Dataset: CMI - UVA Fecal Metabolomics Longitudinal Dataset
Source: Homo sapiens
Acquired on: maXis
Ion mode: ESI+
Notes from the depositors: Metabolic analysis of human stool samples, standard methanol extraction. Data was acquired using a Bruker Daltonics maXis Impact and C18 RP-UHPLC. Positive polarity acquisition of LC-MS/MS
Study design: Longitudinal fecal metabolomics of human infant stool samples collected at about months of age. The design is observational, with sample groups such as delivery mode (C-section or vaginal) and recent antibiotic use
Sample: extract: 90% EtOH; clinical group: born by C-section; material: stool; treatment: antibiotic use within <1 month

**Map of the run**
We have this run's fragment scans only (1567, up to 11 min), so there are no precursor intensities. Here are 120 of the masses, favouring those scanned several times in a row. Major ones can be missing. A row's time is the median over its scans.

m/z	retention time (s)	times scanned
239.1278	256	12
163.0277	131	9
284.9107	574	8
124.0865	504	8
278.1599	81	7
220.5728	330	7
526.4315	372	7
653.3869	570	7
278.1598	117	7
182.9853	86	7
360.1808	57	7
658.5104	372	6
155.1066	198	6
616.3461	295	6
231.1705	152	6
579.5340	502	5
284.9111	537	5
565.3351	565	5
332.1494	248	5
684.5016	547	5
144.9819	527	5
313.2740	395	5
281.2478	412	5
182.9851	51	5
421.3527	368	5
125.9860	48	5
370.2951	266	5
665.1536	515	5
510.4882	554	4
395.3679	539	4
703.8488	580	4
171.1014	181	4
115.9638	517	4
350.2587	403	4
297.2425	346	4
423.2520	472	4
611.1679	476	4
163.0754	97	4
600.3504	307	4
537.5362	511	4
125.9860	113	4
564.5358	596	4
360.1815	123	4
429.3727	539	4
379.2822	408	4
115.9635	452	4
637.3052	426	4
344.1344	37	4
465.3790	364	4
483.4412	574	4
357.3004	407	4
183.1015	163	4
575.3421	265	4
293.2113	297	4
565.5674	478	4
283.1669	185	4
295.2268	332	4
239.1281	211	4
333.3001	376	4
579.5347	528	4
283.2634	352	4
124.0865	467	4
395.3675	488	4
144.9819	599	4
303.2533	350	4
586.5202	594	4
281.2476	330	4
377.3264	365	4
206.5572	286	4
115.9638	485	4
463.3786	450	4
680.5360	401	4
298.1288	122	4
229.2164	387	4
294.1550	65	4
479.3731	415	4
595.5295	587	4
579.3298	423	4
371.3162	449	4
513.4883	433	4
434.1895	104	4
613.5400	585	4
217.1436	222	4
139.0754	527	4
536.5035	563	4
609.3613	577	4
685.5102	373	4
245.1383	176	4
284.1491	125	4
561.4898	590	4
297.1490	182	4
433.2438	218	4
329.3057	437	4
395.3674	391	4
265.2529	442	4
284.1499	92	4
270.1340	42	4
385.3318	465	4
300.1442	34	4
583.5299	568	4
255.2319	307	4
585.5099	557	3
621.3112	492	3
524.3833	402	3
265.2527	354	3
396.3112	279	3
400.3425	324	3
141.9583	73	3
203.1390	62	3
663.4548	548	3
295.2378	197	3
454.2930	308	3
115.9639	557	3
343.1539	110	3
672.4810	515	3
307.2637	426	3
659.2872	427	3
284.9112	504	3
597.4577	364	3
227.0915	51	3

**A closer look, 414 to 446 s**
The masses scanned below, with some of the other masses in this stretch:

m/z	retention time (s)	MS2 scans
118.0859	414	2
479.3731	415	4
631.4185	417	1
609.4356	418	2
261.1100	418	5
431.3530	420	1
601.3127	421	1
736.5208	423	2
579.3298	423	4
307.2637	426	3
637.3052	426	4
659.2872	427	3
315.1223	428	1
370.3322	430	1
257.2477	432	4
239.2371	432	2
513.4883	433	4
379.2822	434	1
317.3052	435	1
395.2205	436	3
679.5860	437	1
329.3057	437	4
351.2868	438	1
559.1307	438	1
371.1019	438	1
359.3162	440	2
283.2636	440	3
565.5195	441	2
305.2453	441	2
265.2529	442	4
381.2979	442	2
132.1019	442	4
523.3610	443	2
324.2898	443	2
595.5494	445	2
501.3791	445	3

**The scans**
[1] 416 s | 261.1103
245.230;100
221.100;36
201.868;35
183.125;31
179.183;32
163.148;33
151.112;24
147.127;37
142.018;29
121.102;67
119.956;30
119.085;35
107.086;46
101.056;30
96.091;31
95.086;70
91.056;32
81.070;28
Small ions: 119.085 C9H11+, 107.086 C8H11+, 81.070 C6H9+. No confident formula. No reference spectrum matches.

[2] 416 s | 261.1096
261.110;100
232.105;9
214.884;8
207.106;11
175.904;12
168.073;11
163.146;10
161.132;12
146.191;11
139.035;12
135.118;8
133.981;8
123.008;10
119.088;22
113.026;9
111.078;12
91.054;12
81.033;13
Ion formula probably C13H18NaO4+. A better scan would help confirm this.

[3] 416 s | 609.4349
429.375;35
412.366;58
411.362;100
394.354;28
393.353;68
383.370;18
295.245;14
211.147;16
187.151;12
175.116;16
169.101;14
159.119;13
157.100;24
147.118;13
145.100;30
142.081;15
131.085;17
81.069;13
Ion formula probably C35H61O8+.

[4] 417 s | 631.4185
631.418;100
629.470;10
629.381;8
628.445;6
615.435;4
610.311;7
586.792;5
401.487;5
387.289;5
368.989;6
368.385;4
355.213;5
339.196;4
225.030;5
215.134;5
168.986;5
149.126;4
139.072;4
The ion is C35H60NaO8+. Another ion of the same compound would help confirm this.

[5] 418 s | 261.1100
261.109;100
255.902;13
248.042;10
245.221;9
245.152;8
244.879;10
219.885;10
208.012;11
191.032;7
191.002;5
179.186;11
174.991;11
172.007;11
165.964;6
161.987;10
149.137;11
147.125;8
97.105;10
Ion formula probably C13H18NaO4+. A better scan would help confirm this.

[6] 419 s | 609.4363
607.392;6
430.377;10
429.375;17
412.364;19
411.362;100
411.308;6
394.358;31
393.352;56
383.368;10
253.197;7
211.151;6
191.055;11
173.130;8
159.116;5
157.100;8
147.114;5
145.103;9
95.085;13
The ion is C35H61O8+. A better scan would help confirm this.
Peak formulas, by exact mass:
- 95.085 C7H11+
- 157.100 C12H13+
- 159.116 C12H15+
- 191.055 C7H11O6+
- 394.358 C29H46+•
- 411.308 C24H43O5+
- 411.362 C29H47O+

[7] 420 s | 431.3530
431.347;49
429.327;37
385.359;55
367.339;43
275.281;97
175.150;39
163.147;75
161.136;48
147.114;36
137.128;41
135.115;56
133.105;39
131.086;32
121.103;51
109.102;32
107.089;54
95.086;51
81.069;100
Ion formula probably C28H47O3+. Some main peaks are unassigned, so the spectrum may be mixed.

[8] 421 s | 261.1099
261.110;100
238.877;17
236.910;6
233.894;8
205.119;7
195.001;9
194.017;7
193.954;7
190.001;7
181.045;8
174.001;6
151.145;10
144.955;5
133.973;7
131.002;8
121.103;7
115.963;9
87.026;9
Ion formula probably C13H18NaO4+. A better scan would help confirm this.

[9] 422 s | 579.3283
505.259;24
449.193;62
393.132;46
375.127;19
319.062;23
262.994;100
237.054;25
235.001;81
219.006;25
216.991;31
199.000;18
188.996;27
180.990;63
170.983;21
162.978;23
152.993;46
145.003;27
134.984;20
Ion formula probably C28H52O10P+.

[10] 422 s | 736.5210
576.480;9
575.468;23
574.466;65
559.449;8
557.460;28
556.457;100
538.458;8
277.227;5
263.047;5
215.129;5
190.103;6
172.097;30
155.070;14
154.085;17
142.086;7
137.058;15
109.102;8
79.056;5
Precursor loses C6H10O5 to 574.466, C6H12O6 to 556.457. Small ions: 155.070 C8H11O3+, 142.086 C7H12NO2+. No confident formula. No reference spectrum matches.

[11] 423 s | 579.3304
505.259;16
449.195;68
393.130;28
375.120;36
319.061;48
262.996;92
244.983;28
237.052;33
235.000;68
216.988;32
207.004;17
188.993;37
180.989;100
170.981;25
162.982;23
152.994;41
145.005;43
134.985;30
Ion formula probably C28H52O10P+.
Peak formulas, by exact mass:
- 134.985 C3H4O4P+
- 145.005 C5H6O3P+
- 152.994 C3H6O5P+
- 180.989 C4H6O6P+
- 188.993 C6H6O5P+
- 216.988 C7H6O6P+
- 235.000 C7H8O7P+
- 237.052 C8H14O6P+
- 244.983 C8H6O7P+
- 393.130 C16H26O9P+

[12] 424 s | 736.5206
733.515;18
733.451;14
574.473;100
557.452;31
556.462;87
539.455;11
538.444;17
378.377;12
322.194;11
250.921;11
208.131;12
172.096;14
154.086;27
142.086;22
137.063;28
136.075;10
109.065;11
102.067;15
Small ions: 172.096 C8H14NO3+, 154.086 C8H12NO2+, 142.086 C7H12NO2+. No confident formula. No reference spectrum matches.

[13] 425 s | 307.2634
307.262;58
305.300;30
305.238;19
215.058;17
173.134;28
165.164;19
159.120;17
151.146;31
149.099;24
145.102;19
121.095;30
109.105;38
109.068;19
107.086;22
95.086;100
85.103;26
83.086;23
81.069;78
The ion is C20H35O2+. Some main peaks are unassigned, so the spectrum may be mixed.

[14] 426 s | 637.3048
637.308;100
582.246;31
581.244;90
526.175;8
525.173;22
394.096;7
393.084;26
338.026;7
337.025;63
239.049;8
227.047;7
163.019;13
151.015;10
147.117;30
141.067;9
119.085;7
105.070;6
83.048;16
Small ions: 119.085 C9H11+, 105.070 C8H9+. No confident formula. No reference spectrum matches.

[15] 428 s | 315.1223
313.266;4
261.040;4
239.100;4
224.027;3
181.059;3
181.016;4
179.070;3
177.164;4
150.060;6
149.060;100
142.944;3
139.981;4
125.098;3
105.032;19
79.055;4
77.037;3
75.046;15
[M+H]+ of C18H18O5; a weak lead is Diethylene glycol dibenzoate, O=C(OCCOCCOC(=O)c1ccccc1)c1ccccc1 or something close to it. A better scan would help confirm this.
Peak formulas, by exact mass:
- 105.032 C7H5O+
- 149.060 C9H9O2+
Possible structures for C18H18O5 [M+H]+ (probability):
- Diethylene glycol dibenzoate, O=C(OCCOCCOC(=O)c1ccccc1)c1ccccc1, p=0.39
- other, p=0.61

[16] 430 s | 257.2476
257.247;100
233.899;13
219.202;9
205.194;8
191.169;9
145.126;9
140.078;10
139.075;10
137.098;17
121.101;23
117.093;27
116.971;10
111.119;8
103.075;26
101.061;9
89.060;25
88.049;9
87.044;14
The ion is C16H33O2+. May be an in-source fragment.

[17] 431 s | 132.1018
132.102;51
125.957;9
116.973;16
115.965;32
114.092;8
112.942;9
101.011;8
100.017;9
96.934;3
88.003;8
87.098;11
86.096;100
[M+H]+ of C6H13NO2; a weak lead is Leucine, CC(C)CC(N)C(=O)O or something close to it. Class: Carboxylic acids and derivatives.
Peak formulas, by exact mass:
- 86.096 C5H12N+ (loss of CH2O2)
- 114.092 C6H12NO+ (loss of H2O)
- 132.102 C6H14NO2+ precursor

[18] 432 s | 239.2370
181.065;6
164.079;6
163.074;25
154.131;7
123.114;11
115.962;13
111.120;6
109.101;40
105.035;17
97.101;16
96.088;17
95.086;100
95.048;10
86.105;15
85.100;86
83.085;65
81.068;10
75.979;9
Ion C16H31O+, likely [M+H-H2O]+ of C16H32O2; structure open. Class: Fatty Acyls. A better scan would help confirm this.
Peak formulas, by exact mass:
- 83.085 C6H11+
- 85.100 C6H13+
- 95.086 C7H11+
- 97.101 C7H13+
- 109.101 C8H13+

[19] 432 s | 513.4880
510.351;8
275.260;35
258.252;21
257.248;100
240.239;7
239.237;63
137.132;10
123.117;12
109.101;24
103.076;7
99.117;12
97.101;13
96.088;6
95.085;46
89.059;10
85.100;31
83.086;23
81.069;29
Elutes with scan 18, and together they fit one molecule, C16H32O2, as [M+H-H2O]+ there and [2M+H]+ here. So this ion is probably C32H65O4+.
Peak formulas, by exact mass:
- 81.069 C6H9+
- 83.086 C6H11+
- 85.100 C6H13+
- 95.085 C7H11+
- 97.101 C7H13+
- 99.117 C7H15+
- 109.101 C8H13+
- 123.117 C9H15+
- 137.132 C10H17+
- 239.237 C16H31O+

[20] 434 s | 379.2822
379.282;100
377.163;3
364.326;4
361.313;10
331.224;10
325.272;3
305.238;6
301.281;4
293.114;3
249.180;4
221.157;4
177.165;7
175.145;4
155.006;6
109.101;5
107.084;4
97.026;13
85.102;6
Ion formula probably C21H40NaO4+.

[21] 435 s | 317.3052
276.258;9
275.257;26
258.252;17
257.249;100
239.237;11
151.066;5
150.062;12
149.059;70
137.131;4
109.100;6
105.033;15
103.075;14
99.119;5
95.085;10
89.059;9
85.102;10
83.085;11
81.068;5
The ion is C19H41O3+. A better scan would help confirm this.

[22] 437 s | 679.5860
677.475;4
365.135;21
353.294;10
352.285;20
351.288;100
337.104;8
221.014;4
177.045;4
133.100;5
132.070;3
The ion is C40H80NaO6+. A better scan would help confirm this.
Peak formulas, by exact mass:
- 133.100 C10H13+
- 351.288 C22H39O3+

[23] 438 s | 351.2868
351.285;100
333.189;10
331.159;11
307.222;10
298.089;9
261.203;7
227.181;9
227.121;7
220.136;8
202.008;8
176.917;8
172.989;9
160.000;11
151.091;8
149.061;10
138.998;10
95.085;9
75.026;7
The ion is C20H40NaO3+. Another ion of the same compound would help confirm this.

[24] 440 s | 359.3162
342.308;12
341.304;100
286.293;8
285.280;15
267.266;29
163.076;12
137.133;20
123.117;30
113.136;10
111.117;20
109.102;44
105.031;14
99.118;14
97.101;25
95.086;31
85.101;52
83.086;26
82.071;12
Probably MG 18:0, C21H42O4, as [M+H]+.
Peak formulas, by exact mass:
- 83.086 C6H11+
- 85.101 C6H13+
- 95.086 C7H11+
- 97.101 C7H13+
- 111.117 C8H15+
- 123.117 C9H15+
- 137.133 C10H17+
- 341.304 C21H41O3+ (loss of H2O)

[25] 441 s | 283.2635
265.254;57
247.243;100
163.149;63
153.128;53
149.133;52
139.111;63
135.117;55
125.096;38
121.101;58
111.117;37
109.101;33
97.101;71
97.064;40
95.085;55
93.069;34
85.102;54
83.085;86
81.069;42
The ion is C18H35O2+.
Peak formulas, by exact mass:
- 81.069 C6H9+
- 83.085 C6H11+
- 85.102 C6H13+
- 93.069 C7H9+
- 95.085 C7H11+
- 97.064 C6H9O+
- 97.101 C7H13+
- 109.101 C8H13+
- 111.117 C8H15+
- 121.101 C9H13+
- 125.096 C8H13O+
- 135.117 C10H15+
- 139.111 C9H15O+
- 149.133 C11H17+

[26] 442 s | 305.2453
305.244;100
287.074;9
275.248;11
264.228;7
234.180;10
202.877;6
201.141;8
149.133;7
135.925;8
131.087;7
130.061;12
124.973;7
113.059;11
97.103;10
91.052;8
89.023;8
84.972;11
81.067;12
The ion is C18H34NaO2+. Another ion of the same compound would help confirm this.

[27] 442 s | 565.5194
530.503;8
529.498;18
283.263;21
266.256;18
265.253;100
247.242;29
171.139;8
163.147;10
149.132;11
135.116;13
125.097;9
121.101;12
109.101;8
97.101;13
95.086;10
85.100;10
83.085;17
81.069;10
The ion is C36H69O4+. Class: Fatty Acyls.
Peak formulas, by exact mass:
- 81.069 C6H9+
- 83.085 C6H11+
- 85.100 C6H13+
- 95.086 C7H11+
- 97.101 C7H13+
- 109.101 C8H13+
- 121.101 C9H13+
- 125.097 C8H13O+
- 135.116 C10H15+
- 149.132 C11H17+
- 163.147 C12H19+
- 247.242 C18H31+
- 283.263 C18H35O2+
- 529.498 C36H65O2+ (loss of 2 H2O)

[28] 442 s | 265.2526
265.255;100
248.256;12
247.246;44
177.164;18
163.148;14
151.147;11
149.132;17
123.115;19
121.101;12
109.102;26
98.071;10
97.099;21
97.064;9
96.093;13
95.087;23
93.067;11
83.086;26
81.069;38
Small ions: 151.147 C11H19+, 149.132 C11H17+, 121.101 C9H13+, 97.064 C6H9O+, 83.086 C6H11+, 81.069 C6H9+. No confident formula. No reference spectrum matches.

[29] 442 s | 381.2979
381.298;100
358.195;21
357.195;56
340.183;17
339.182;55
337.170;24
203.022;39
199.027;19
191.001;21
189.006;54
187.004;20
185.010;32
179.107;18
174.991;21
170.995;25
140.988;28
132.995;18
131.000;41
Comes out with scan 24, and together they fit one molecule, C21H42O4, as [M+H]+ there and [M+Na]+ here. The ion is then C21H42NaO4+.

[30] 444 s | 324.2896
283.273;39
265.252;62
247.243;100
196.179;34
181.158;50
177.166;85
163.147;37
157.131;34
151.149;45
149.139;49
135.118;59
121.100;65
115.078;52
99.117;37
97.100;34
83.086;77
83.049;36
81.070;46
Ion formula probably C20H38NO2+.

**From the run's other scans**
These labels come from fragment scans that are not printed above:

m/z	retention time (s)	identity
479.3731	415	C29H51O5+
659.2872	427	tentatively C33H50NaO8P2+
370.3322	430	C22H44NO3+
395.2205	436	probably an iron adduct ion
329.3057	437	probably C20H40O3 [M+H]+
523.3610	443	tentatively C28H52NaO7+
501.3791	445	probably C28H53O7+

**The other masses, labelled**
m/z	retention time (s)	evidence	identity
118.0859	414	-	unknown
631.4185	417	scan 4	probably C35H60NaO8+
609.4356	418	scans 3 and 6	tentatively C35H61O8+
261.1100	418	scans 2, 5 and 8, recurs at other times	tentatively C13H18NaO4+ (perhaps background, or a peak's tail)
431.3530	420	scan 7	tentatively C28H47O3+ (the spectrum may be mixed)
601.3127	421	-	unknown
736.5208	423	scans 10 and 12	unknown
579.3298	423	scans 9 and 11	tentatively C28H52O10P+
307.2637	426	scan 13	probably C20H35O2+ (the spectrum may be mixed)
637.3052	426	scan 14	unknown
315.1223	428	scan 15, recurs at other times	tentatively Diethylene glycol dibenzoate or an isomer, C18H18O5 [M+H]+, usually a lab contaminant (perhaps background, or a peak's tail)
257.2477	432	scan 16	probably C16H33O2+
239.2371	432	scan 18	probably C16H32O2 [M+H-H2O]+
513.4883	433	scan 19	C32H65O4+
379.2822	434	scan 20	tentatively C21H40NaO4+
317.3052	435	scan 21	probably C19H41O3+
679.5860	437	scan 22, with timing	probably [2M+Na]+ of the molecule that gives 329.3057 (C20H40O3)
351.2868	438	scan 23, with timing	probably [M+Na]+ of the molecule that gives 329.3057 (C20H40O3)
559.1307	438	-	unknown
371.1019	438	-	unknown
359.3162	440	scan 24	likely MG 18:0, C21H42O4 [M+H]+
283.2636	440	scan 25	C18H35O2+
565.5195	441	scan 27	C36H69O4+
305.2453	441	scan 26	probably C18H34NaO2+
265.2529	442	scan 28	unknown
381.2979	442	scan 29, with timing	probably [M+Na]+ of the molecule that gives 359.3162 (likely MG 18:0)
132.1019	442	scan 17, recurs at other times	tentatively Leucine or an isomer, C6H13NO2 [M+H]+ (perhaps background, or a peak's tail)
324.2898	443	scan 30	tentatively C20H38NO2+
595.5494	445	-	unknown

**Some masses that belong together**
- At 437 s, 3 masses probably come from one molecule, C20H40O3: 329.3057 [M+H]+, 351.2868 [M+Na]+ and 679.5860 [2M+Na]+.
- At 440 s, 2 masses probably come from one molecule, likely MG 18:0 (C21H42O4): 359.3162 [M+H]+ and 381.2979 [M+Na]+.